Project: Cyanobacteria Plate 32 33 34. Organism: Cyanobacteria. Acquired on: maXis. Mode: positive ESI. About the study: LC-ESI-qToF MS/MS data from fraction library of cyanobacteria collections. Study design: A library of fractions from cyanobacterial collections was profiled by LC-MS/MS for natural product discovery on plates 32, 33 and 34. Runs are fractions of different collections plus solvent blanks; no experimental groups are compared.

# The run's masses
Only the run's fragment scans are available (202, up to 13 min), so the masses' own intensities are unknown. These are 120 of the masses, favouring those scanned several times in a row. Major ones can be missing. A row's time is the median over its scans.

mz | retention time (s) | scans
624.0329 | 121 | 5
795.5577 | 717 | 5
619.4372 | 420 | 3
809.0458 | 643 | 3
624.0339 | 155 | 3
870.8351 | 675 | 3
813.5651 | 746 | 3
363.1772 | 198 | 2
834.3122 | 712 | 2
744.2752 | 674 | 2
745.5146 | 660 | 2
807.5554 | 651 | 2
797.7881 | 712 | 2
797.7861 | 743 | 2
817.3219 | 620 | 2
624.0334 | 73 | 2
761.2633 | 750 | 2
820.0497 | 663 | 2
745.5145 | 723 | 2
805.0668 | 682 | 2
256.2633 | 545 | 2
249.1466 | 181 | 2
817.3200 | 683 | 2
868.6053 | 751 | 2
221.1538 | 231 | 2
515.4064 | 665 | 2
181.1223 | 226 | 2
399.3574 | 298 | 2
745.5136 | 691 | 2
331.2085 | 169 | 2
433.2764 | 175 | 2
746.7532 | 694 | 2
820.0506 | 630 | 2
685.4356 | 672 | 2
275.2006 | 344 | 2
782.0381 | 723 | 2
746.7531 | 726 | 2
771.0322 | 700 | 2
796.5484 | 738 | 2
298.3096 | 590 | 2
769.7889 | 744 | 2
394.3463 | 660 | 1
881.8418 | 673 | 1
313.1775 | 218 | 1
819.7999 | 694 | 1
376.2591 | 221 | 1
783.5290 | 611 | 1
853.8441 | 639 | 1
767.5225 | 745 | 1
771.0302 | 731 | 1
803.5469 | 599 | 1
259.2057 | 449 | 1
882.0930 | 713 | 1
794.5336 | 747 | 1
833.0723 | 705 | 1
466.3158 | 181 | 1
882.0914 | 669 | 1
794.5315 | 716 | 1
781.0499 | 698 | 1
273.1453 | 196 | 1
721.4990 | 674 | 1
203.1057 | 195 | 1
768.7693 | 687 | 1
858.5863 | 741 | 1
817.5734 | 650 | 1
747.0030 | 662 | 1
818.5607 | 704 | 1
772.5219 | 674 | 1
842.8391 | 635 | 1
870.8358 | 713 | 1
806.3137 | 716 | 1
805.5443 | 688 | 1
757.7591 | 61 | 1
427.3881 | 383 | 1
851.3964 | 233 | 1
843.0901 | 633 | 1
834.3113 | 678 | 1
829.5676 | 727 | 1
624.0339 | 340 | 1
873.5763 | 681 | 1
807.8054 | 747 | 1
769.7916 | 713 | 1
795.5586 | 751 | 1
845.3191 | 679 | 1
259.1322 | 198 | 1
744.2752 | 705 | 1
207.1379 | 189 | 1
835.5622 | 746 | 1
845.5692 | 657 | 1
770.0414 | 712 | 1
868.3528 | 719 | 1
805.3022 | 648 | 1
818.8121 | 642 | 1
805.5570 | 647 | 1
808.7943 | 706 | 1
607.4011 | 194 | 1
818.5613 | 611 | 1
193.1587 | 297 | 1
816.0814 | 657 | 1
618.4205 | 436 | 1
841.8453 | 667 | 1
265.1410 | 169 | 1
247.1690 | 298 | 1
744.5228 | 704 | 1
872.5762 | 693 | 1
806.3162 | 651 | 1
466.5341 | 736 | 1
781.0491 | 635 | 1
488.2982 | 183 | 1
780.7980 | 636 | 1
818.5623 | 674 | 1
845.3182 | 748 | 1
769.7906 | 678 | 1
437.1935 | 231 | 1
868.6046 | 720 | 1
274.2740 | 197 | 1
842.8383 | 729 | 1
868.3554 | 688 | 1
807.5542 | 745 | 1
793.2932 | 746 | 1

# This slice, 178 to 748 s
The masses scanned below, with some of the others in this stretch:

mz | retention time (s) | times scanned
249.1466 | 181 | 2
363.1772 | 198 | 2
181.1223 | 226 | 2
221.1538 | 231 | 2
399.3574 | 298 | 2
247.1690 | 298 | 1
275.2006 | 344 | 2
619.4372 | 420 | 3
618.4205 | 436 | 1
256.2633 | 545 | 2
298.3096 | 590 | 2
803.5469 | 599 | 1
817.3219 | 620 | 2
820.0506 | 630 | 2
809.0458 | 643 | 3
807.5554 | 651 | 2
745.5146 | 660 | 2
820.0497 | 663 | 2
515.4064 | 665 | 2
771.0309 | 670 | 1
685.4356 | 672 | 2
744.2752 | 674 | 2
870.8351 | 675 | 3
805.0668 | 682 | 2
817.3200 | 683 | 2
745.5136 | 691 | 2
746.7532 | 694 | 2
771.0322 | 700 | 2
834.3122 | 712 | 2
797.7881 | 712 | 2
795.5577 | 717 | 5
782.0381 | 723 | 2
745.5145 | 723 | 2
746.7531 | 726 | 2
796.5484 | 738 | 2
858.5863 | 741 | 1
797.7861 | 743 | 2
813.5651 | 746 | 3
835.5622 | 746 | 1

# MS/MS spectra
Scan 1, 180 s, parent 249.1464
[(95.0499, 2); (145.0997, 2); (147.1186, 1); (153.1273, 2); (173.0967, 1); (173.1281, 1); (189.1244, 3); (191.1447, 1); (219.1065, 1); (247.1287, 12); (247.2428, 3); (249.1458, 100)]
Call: Best ion formula, uncertain: C13H22NaO3+.

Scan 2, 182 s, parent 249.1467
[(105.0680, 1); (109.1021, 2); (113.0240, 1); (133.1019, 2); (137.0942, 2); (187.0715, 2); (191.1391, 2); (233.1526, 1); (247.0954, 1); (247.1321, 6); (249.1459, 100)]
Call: Best ion formula, uncertain: C13H22NaO3+.

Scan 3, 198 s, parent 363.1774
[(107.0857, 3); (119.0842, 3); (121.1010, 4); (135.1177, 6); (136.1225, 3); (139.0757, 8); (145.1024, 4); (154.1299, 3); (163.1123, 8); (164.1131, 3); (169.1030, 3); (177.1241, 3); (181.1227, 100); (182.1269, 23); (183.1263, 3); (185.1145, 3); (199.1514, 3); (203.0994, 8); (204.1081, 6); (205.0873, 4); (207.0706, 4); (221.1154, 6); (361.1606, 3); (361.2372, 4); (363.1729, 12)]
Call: Best ion formula, uncertain: C20H27O6+. Confidence 0.78.
Annotated peaks:
- 135.1177 C10H15+
- 139.0757 C8H11O2+
- 163.1123 C11H15O+
- 181.1227 C11H17O2+

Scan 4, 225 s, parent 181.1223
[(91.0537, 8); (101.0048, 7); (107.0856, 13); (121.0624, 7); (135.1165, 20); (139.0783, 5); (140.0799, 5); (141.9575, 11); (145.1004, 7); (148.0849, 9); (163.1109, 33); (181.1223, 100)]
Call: Tentatively Dihydroactinidiolide, CC1(C)CCCC2(C)OC(=O)C=C12 (C11H16O2, [M+H]+). Confidence 0.68.
Chance of each structure for C11H16O2 [M+H]+:
- Dihydroactinidiolide, CC1(C)CCCC2(C)OC(=O)C=C12: 0.68
- 3,6,6-trimethyl-4,5,7,7a-tetrahydro-1-benzofuran-2-one, CC1=C2CCC(C)(C)CC2OC1=O: 0.06
- 3,4-dimethyl-1-oxaspiro[4.5]dec-3-en-2-one, CC1=C(C)C2(CCCCC2)OC1=O: 0.05
- other: 0.21
Annotated peaks:
- 91.0537 C7H7+
- 107.0856 C8H11+
- 135.1165 C10H15+
- 145.1004 C11H13+
- 163.1109 C11H15O+
- 181.1223 C11H17O2+ (precursor)

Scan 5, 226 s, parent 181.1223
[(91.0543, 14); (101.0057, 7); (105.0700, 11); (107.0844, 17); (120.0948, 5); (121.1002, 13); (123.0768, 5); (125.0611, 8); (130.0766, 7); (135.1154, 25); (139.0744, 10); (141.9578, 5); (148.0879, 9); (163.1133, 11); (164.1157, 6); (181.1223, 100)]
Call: The ion is C11H17O2+. Confidence 1.00. Class: Benzofurans.
Annotated peaks:
- 91.0543 C7H7+
- 105.0700 C8H9+
- 107.0844 C8H11+
- 121.1002 C9H13+
- 130.0766 C10H10+•
- 139.0744 C8H11O2+
- 148.0879 C10H12O+•
- 181.1223 C11H17O2+ (precursor)

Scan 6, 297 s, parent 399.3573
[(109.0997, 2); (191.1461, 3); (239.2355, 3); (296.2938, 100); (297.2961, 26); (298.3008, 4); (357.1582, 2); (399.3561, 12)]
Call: Likely pendecamaine, CCCCCCCCCCCCCCCC(=O)NCCC[N+](C)(C)CC(=O)[O-] or a close isomer (C23H46N2O3, [M+H]+). Confidence 0.80. Class: Carboxylic acids and derivatives.
Annotated peaks:
- 296.2938 C19H38NO+
- 399.3561 C23H47N2O3+ (precursor)

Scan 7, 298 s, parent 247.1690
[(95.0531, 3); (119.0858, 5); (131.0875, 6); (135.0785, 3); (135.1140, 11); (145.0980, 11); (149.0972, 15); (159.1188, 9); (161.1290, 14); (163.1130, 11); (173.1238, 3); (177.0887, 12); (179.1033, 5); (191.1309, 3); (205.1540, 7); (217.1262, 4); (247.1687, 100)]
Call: Best ion formula, uncertain: C16H23O2+.

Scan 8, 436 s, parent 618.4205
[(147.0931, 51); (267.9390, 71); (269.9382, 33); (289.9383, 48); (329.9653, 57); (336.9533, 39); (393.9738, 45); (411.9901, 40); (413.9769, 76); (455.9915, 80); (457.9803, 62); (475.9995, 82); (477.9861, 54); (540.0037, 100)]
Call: Best ion formula, uncertain: C32H60NO10+. The call may need more than this one scan. Some main peaks are unassigned, so the spectrum may be mixed.

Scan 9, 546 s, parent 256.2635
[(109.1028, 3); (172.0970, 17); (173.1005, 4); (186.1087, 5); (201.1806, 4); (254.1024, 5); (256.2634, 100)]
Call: Best ion formula, uncertain: C16H34NO+.

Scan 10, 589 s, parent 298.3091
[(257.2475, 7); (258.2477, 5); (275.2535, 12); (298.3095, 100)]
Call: Best ion formula, uncertain: C19H40NO+.

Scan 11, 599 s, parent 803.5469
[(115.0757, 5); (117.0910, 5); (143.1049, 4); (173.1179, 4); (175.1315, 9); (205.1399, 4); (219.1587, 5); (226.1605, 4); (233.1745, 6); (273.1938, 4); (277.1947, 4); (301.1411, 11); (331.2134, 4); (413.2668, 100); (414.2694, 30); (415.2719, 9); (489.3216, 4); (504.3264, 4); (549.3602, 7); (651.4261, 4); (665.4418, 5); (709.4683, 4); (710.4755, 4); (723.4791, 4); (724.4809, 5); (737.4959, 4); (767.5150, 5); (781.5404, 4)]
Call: Best ion formula, uncertain: C48H76NaO8+. Confidence 0.77. Class: Steroids and steroid derivatives.
Annotated peaks:
- 115.0757 C6H11O2+
- 117.0910 C6H13O2+
- 219.1587 C11H23O4+
- 233.1745 C12H25O4+
- 277.1947 C21H25+
- 301.1411 C16H22NaO4+

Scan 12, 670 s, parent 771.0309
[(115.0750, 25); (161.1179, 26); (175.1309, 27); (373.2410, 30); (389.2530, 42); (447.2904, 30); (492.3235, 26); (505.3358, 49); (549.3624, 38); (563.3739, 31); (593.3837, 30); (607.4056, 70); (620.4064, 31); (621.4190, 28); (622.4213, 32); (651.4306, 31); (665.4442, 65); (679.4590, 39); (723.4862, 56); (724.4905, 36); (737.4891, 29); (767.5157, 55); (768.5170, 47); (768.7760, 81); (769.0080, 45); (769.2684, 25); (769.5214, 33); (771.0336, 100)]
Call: Low-mass fragments fit 161.1179 C8H17O3+.

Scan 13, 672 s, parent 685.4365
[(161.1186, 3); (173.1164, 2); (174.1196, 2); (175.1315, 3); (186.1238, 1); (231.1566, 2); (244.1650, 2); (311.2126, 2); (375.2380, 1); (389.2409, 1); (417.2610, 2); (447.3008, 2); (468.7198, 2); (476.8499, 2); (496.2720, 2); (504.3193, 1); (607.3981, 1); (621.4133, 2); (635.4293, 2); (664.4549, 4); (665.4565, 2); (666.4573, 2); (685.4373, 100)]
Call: Best ion formula, uncertain: C42H63NaO4P+. This ion alone may not settle the call.

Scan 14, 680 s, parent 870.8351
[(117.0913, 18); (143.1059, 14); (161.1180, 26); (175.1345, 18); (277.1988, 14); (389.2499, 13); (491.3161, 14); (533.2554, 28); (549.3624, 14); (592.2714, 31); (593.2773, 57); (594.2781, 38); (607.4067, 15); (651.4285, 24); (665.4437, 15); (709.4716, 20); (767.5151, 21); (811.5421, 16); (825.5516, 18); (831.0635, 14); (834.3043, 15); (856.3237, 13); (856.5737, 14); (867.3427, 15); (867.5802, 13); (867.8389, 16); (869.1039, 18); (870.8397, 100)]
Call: Low-mass fragments fit 161.1180 C8H17O3+, 117.0913 C6H13O2+.

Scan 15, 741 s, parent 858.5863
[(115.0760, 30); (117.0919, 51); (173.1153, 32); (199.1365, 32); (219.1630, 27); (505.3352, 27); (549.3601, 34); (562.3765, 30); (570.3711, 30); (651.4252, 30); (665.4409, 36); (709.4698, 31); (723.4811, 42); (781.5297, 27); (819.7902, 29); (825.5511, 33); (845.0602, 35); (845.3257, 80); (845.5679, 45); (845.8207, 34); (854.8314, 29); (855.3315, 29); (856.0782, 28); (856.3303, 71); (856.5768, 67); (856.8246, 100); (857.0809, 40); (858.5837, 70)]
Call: Low-mass fragments fit 117.0919 C6H13O2+, 115.0760 C6H11O2+.

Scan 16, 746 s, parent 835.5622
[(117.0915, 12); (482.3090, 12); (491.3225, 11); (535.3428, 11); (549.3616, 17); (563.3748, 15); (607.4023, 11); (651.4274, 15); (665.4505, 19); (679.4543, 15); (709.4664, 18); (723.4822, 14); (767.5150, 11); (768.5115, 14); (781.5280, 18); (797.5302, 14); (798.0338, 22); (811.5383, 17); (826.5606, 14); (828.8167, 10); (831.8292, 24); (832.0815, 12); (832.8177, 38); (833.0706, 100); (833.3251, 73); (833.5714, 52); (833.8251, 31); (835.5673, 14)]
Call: Mass differences fit 3 H2O to 781.5280. Low-mass fragments fit 117.0915 C6H13O2+.

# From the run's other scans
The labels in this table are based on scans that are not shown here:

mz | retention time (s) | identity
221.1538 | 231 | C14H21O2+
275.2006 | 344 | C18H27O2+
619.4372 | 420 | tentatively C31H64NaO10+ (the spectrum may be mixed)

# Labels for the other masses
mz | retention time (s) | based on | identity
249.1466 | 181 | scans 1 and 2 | tentatively C13H22NaO3+
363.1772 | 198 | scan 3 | tentatively C20H27O6+
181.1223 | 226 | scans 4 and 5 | tentatively Dihydroactinidiolide, C11H16O2 [M+H]+
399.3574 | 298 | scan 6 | likely pendecamaine or an isomer, C23H46N2O3 [M+H]+, usually a lab contaminant
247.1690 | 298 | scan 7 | tentatively C16H23O2+
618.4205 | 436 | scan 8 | tentatively C32H60NO10+ (the spectrum may be mixed)
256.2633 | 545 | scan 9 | tentatively C16H34NO+
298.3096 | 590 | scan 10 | tentatively C19H40NO+
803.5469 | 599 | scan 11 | tentatively C48H76NaO8+
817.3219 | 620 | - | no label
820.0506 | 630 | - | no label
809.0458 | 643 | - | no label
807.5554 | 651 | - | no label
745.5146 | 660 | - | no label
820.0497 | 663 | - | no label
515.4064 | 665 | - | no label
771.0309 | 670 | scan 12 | no label
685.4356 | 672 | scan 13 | tentatively C42H63NaO4P+
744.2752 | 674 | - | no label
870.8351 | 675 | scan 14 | no label
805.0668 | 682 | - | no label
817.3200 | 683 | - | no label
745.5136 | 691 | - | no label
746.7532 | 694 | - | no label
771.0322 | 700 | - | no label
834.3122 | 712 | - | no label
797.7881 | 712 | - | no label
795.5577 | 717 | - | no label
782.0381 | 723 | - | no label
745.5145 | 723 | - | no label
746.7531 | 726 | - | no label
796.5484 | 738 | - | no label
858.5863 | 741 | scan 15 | no label
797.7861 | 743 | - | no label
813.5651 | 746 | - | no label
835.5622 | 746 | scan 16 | no label